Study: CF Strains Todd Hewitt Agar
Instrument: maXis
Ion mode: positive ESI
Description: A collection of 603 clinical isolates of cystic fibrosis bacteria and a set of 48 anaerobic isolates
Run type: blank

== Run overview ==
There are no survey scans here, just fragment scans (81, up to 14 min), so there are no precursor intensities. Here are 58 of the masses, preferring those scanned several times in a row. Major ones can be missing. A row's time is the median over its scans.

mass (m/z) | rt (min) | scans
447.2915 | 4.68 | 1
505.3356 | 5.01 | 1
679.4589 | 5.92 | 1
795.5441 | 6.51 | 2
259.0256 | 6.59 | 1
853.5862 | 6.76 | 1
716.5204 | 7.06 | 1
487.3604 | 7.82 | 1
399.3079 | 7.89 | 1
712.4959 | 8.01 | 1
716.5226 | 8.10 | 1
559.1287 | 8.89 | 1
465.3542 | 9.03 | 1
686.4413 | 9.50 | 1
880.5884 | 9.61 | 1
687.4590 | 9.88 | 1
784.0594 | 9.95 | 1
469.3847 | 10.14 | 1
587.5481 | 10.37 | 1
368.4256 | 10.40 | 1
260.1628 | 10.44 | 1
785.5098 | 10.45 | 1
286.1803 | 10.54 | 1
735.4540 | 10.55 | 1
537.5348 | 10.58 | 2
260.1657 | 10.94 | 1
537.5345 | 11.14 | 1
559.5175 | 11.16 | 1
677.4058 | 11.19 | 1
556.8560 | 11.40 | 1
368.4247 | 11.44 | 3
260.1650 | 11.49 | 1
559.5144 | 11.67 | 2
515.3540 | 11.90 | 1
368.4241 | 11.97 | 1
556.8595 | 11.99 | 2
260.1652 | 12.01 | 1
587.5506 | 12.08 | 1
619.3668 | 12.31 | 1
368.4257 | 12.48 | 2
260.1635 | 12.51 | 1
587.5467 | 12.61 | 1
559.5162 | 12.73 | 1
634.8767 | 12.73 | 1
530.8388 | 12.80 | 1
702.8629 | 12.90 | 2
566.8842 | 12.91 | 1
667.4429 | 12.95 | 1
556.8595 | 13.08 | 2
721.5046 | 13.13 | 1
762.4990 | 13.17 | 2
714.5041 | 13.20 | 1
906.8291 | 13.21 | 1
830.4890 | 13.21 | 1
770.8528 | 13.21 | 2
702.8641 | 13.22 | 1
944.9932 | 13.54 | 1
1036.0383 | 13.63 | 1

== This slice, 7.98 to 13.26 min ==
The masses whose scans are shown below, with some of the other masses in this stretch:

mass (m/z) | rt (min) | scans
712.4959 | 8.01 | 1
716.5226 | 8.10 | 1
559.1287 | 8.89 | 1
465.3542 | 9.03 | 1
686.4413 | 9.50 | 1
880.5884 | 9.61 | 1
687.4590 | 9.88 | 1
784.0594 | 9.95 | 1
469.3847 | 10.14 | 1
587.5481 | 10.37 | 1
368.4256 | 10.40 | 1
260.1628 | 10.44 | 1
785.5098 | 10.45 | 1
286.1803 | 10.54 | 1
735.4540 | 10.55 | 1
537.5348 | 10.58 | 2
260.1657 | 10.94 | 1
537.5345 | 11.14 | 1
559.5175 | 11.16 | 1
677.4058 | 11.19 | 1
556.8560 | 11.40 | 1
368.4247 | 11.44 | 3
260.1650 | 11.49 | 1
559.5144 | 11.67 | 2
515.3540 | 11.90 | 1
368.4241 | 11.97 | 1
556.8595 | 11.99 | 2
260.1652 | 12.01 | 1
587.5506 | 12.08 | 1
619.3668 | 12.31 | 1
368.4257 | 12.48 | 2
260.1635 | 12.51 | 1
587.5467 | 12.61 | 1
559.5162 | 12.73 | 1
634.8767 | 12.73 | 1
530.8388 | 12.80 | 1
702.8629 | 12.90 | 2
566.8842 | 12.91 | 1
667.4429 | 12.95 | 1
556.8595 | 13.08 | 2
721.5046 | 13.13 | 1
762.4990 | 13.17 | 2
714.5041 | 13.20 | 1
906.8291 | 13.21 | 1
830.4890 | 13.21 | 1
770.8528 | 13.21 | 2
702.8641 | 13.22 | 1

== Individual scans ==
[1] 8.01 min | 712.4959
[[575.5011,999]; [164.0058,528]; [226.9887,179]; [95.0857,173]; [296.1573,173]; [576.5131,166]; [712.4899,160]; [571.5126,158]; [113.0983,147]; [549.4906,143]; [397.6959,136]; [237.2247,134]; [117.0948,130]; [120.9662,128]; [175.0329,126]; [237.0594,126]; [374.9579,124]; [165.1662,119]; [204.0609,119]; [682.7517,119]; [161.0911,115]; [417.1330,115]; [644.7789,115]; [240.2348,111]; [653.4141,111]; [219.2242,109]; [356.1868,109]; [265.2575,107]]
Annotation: Formula: undetermined. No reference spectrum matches.

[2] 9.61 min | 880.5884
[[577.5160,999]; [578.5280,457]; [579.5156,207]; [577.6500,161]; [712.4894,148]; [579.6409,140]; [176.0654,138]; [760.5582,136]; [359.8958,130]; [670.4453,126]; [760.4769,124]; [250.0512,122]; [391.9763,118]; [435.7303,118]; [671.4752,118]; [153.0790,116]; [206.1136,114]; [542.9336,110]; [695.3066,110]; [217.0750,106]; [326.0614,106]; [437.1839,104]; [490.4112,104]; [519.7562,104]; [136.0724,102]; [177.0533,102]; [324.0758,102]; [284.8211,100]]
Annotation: Best ion formula, uncertain: C45H87NO13P+.
Peak formulas, by exact mass: m/z 177.0533 C10H9O3+; m/z 437.1839 C26H30O4P+; m/z 490.4112 C27H56NO6+; m/z 577.5160 C37H69O4+; m/z 578.5280 C33H73NO4P+; m/z 579.6409 C40H83O+; m/z 670.4453 C36H64NO10+; m/z 671.4752 C37H67O10+

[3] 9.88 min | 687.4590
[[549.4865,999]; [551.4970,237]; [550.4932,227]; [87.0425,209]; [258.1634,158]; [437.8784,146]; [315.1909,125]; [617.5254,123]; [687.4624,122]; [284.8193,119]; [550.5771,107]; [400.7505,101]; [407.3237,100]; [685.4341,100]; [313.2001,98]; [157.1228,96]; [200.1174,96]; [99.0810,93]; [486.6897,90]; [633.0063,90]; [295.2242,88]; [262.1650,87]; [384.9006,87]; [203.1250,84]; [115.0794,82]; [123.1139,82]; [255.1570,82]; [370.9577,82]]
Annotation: Formula: undetermined. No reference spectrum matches.

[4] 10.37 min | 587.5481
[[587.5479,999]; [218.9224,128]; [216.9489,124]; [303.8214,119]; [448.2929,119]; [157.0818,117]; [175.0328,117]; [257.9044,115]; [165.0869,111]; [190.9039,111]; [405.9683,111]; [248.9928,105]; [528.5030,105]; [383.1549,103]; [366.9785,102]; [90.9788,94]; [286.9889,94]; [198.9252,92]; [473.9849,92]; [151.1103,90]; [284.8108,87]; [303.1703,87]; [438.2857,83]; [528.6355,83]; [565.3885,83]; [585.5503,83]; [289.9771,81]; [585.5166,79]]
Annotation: Best ion formula, uncertain: C36H72N2NaO2+. Another ion of the same compound would help confirm this. Much of the strong signal is not assigned to this ion.

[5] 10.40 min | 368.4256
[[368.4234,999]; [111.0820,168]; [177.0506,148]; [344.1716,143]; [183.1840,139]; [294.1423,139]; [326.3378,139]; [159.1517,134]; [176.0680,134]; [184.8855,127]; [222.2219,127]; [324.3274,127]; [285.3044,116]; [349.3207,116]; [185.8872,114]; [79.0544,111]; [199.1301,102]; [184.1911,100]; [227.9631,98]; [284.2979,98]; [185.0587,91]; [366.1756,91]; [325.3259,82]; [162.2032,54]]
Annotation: The ion is C25H54N+. A better scan would help confirm this. Much of the strong signal is not assigned to this ion.

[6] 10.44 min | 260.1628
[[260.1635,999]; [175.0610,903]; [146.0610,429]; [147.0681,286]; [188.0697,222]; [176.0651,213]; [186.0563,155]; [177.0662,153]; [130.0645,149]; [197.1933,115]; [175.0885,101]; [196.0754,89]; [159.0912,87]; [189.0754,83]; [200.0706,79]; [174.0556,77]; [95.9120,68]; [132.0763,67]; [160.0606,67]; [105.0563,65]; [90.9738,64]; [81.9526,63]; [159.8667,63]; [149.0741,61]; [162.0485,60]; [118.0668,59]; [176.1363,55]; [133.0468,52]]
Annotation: [M+H]+ of C16H21NO2; a weak lead is 2-heptyl-3-hydroxy-4(1H)-Quinolone, CCCCCCCc1nc2ccccc2c(O)c1O or something close to it. Likely class: Quinolines and derivatives.
Possible structures for C16H21NO2 [M+H]+ (probability): 2-heptyl-3-hydroxy-4(1H)-Quinolone, CCCCCCCc1nc2ccccc2c(O)c1O (43%); none of these (57%)
Peak formulas, by exact mass: m/z 130.0645 C9H8N+; m/z 174.0556 C10H8NO2+ loss of C6H14; m/z 188.0697 C11H10NO2+ loss of C5H12; m/z 260.1635 precursor

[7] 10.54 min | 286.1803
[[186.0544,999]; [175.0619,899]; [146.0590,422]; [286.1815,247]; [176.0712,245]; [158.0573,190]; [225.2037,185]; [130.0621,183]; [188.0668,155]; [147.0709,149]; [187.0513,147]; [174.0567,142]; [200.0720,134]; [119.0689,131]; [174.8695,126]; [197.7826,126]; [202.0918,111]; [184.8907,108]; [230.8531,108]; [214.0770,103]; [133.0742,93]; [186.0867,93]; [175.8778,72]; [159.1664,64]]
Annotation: C18H24NO2+; most likely C18H23NO2 as [M+H]+. No structure assigned.
Possible structures for C18H23NO2 [M+H]+ (probability): 1-hydroxy-2-(non-1-en-1-yl)quinolin-4-one, CCCCCCCC=Cc1cc(=O)c2ccccc2n1O (15%); 3-(3-cyclohexylpropyl)-4-hydroxy-1H-quinolin-2-one, O=c1[nH]c2ccccc2c(O)c1CCCC1CCCCC1 (9%); O=c1[nH]c2cc(O)ccc2cc1CCCC1CCCCC1 (in silico) (4%); 1-hydroxy-2-[(E)-non-2-enyl]quinolin-4-one, CCCCCCC=CCc1cc(=O)c2ccccc2n1O (3%); none of these (69%)
Peak formulas, by exact mass: m/z 146.0590 C9H8NO+; m/z 176.0712 C10H10NO2+; m/z 186.0544 C11H8NO2+; m/z 286.1815 precursor

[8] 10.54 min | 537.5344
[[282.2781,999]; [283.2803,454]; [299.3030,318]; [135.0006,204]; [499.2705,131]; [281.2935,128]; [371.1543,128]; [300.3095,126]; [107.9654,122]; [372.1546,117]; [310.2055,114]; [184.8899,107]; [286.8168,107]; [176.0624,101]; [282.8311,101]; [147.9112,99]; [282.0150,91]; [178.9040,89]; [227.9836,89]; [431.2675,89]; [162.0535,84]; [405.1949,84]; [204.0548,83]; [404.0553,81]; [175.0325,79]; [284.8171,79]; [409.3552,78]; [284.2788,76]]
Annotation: Best ion formula, uncertain: C34H69N2O2+. Much of the strong signal is not assigned to this ion.

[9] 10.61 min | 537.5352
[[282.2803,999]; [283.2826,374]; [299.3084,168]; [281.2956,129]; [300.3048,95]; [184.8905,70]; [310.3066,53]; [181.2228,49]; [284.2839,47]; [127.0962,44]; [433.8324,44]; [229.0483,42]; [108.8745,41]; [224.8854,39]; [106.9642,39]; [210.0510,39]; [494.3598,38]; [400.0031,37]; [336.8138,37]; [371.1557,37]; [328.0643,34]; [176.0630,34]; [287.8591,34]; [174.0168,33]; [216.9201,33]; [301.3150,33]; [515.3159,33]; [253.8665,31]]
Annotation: C34H69N2O2+; most likely C34H68N2O2 as [M+H]+. No structure assigned. A better scan would help confirm this.
Possible structures for C34H68N2O2 [M+H]+ (probability): N-[2-(hexadecanoylamino)ethyl]hexadecanamide, CCCCCCCCCCCCCCCC(=O)NCCNC(=O)CCCCCCCCCCCCCCC (31%); 2-hexyl-N-[2-(2-hexyldecanoylamino)ethyl]decanamide, CCCCCCCCC(CCCCCC)C(=O)NCCNC(=O)C(CCCCCC)CCCCCCCC (4%); none of these (65%)
Peak formulas, by exact mass: m/z 281.2956 C18H37N2+; m/z 282.2803 C18H36NO+

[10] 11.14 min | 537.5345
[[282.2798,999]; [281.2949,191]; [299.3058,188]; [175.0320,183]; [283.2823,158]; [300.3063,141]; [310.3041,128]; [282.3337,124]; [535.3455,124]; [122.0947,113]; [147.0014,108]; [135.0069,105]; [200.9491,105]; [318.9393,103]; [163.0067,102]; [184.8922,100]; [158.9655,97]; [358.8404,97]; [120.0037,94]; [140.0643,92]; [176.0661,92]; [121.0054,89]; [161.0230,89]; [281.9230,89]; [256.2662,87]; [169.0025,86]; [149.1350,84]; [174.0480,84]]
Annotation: Best ion formula, uncertain: C34H69N2O2+.
Possible structures for C34H68N2O2 [M+H]+ (probability): N-[2-(hexadecanoylamino)ethyl]hexadecanamide, CCCCCCCCCCCCCCCC(=O)NCCNC(=O)CCCCCCCCCCCCCCC (20%); 2-hexyl-N-[2-(2-hexyldecanoylamino)ethyl]decanamide, CCCCCCCCC(CCCCCC)C(=O)NCCNC(=O)C(CCCCCC)CCCCCCCC (3%); none of these (77%)
Peak formulas, by exact mass: m/z 122.0947 C8H12N+; m/z 281.2949 C18H37N2+; m/z 282.2798 C18H36NO+; m/z 299.3058 C18H39N2O+

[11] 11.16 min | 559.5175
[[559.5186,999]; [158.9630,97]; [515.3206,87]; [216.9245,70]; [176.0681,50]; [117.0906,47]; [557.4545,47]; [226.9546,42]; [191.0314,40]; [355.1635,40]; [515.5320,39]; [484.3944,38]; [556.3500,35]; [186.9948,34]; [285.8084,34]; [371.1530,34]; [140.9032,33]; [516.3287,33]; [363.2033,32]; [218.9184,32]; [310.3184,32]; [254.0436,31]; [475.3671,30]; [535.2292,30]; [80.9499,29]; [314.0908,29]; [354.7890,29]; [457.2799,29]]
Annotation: Best ion formula, uncertain: C34H68N2NaO2+. Another ion of the same compound would help confirm this.

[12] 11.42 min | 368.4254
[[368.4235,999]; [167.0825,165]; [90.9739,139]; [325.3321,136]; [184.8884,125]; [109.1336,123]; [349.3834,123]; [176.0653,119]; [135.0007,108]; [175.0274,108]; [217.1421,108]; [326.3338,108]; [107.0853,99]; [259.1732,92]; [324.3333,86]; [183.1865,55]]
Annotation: Best ion formula, uncertain: C25H54N+. A better scan would help confirm this. Much of the strong signal is not assigned to this ion.

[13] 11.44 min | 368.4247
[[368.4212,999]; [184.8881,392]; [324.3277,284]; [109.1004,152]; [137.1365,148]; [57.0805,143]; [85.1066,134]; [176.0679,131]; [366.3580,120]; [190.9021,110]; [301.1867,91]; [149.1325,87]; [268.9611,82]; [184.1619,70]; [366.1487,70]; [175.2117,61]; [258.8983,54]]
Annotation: Best ion formula, uncertain: C25H54N+. A better scan would help confirm this. Much of the strong signal is not assigned to this ion.

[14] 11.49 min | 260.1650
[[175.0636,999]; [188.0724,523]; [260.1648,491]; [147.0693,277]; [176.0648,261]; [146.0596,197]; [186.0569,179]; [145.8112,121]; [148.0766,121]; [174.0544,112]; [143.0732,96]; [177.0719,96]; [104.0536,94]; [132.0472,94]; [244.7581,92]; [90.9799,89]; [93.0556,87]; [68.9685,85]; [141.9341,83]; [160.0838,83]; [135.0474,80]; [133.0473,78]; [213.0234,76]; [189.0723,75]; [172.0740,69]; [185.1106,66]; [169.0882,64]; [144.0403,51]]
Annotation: Likely 2-heptyl-3-hydroxy-4(1H)-Quinolone, CCCCCCCc1nc2ccccc2c(O)c1O or a close isomer (C16H21NO2, [M+H]+). A better scan would help confirm this.
Possible structures for C16H21NO2 [M+H]+ (probability): 2-heptyl-3-hydroxy-4(1H)-Quinolone, CCCCCCCc1nc2ccccc2c(O)c1O (38%); none of these (62%)
Peak formulas, by exact mass: m/z 146.0596 C9H8NO+; m/z 148.0766 C9H10NO+; m/z 172.0740 C11H10NO+ loss of C5H12O; m/z 174.0544 C10H8NO2+ loss of C6H14; m/z 260.1648 precursor

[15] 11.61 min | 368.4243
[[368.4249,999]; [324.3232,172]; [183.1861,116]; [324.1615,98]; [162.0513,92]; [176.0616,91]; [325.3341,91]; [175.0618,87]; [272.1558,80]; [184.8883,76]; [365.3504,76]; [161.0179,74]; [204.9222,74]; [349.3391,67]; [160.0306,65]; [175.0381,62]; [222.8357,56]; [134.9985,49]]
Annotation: Best ion formula, uncertain: C25H54N+. A better scan would help confirm this.

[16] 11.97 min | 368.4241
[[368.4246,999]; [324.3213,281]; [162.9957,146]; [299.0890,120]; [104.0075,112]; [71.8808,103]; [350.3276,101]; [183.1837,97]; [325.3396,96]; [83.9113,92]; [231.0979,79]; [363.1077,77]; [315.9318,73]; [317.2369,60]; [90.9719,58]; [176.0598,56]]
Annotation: Best ion formula, uncertain: C25H54N+. A better scan would help confirm this.

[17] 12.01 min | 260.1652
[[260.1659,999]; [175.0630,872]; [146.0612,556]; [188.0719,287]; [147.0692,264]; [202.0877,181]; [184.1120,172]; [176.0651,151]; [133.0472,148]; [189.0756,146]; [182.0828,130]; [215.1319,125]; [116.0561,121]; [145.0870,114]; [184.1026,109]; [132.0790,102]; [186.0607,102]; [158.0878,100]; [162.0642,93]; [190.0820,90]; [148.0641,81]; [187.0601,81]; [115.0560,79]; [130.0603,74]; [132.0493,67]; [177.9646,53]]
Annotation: Likely 2-heptyl-3-hydroxy-4(1H)-Quinolone, CCCCCCCc1nc2ccccc2c(O)c1O or a close isomer (C16H21NO2, [M+H]+).

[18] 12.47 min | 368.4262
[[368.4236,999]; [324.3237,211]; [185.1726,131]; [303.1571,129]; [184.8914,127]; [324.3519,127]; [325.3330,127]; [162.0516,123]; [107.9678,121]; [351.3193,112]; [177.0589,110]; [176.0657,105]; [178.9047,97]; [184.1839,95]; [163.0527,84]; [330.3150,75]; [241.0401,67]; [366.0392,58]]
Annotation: Best ion formula, uncertain: C25H54N+. A better scan would help confirm this.

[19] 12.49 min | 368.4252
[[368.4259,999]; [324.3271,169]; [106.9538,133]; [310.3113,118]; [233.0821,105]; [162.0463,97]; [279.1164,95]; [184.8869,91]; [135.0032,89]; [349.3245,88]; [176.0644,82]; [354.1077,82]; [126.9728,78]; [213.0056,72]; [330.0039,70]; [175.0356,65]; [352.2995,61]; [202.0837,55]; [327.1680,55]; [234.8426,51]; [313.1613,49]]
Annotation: Best ion formula, uncertain: C25H54N+. A better scan would help confirm this.

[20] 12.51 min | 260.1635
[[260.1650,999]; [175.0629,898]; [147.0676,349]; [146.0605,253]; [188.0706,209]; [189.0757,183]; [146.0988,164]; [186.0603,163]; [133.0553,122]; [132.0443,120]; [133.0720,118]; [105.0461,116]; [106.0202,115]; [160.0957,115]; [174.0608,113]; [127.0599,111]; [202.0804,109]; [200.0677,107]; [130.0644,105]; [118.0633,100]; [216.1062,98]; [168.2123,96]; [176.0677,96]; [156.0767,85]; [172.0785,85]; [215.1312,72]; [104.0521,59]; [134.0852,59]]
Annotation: Likely 2-heptyl-3-hydroxy-4(1H)-Quinolone, CCCCCCCc1nc2ccccc2c(O)c1O or a close isomer (C16H21NO2, [M+H]+). Likely class: Quinolines and derivatives.
Possible structures for C16H21NO2 [M+H]+ (probability): 2-heptyl-3-hydroxy-4(1H)-Quinolone, CCCCCCCc1nc2ccccc2c(O)c1O (43%); none of these (57%)
Peak formulas, by exact mass: m/z 130.0644 C9H8N+; m/z 132.0443 C8H6NO+; m/z 146.0605 C9H8NO+; m/z 188.0706 C11H10NO2+ loss of C5H12; m/z 260.1650 precursor

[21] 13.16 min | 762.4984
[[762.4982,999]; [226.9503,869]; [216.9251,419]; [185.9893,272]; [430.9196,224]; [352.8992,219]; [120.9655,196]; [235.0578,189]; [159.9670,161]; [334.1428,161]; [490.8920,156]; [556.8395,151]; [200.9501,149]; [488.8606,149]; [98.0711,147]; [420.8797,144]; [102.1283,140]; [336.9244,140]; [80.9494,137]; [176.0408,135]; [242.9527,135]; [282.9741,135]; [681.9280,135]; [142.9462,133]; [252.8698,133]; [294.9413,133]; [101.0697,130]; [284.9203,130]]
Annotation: Formula: undetermined. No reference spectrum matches.

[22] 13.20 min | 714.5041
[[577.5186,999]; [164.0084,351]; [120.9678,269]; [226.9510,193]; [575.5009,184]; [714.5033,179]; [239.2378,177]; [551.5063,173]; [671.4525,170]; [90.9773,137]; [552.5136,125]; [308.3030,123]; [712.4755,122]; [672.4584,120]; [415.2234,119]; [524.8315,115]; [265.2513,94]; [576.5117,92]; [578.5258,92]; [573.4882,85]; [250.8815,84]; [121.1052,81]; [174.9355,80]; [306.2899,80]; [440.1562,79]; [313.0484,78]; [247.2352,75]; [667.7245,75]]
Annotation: C37H74NNaO8P+; most likely C37H74NO8P as [M+Na]+. No structure assigned. Likely class: Glycerophospholipids.
Peak formulas, by exact mass: m/z 120.9678 C2H2O4P+; m/z 164.0084 C2H8NNaO4P+; m/z 239.2378 C16H31O+; m/z 415.2234 C19H37NaO6P+; m/z 575.5009 C35H68NaO4+; m/z 576.5117 C33H71NO4P+; m/z 578.5258 C33H73NO4P+; m/z 672.4584 C34H68NNaO8P+ loss of C3H6; m/z 714.5033 precursor

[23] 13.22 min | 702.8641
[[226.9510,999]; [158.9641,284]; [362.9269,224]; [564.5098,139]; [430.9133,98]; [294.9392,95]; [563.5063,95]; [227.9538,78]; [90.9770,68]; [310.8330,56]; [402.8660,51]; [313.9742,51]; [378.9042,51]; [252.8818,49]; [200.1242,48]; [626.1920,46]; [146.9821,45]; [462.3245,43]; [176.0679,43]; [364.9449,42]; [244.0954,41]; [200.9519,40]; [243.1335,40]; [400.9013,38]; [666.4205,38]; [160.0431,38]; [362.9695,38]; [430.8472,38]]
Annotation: Reads as salt cluster ion. A better scan would help confirm this.

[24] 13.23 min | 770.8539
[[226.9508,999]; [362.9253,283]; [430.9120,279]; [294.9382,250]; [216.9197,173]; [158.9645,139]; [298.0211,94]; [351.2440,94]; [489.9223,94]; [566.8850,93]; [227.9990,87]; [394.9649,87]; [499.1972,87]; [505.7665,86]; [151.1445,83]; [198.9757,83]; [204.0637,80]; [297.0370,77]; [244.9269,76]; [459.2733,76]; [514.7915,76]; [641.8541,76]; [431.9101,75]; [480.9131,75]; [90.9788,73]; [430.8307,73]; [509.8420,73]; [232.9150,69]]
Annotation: Reads as salt cluster ion. A better scan would help confirm this.

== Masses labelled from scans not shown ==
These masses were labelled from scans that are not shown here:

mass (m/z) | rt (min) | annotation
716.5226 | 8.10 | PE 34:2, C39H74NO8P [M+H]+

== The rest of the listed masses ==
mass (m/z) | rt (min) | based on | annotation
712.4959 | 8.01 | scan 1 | unlabelled
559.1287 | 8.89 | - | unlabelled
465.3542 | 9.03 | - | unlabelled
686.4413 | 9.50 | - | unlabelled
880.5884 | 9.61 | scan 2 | tentatively C45H87NO13P+
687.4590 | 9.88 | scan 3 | unlabelled
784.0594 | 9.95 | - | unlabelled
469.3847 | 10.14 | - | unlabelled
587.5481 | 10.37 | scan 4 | tentatively C36H72N2NaO2+ (the spectrum may be mixed)
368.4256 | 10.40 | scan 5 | probably C25H54N+ (the spectrum may be mixed)
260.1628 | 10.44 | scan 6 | tentatively 2-heptyl-3-hydroxy-4(1H)-Quinolone or an isomer, C16H21NO2 [M+H]+
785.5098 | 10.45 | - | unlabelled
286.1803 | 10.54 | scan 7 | probably C18H23NO2 [M+H]+
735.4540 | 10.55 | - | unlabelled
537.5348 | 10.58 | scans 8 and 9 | probably C34H68N2O2 [M+H]+
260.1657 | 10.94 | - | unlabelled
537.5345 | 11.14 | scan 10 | tentatively C34H69N2O2+
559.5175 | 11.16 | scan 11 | tentatively C34H68N2NaO2+
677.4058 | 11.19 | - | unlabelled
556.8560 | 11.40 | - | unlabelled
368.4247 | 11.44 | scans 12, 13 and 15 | tentatively C25H54N+ (the spectrum may be mixed)
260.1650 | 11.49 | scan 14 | likely 2-heptyl-3-hydroxy-4(1H)-Quinolone or an isomer, C16H21NO2 [M+H]+
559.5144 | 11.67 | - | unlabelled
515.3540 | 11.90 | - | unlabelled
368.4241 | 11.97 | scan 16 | tentatively C25H54N+
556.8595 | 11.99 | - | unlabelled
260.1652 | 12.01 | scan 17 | likely 2-heptyl-3-hydroxy-4(1H)-Quinolone or an isomer, C16H21NO2 [M+H]+
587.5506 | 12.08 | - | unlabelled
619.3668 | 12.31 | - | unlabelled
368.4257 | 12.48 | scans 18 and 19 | tentatively C25H54N+
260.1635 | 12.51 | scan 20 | likely 2-heptyl-3-hydroxy-4(1H)-Quinolone or an isomer, C16H21NO2 [M+H]+
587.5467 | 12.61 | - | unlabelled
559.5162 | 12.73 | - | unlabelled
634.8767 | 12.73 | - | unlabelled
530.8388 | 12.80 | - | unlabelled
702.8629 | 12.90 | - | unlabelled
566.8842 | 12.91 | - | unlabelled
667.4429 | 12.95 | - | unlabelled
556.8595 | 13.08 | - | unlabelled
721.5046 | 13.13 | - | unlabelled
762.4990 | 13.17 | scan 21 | unlabelled
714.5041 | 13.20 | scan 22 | probably C37H74NO8P [M+Na]+
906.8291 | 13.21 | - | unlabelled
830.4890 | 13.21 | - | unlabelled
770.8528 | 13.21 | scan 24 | probably a salt cluster ion
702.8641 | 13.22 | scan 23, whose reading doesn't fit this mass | unlabelled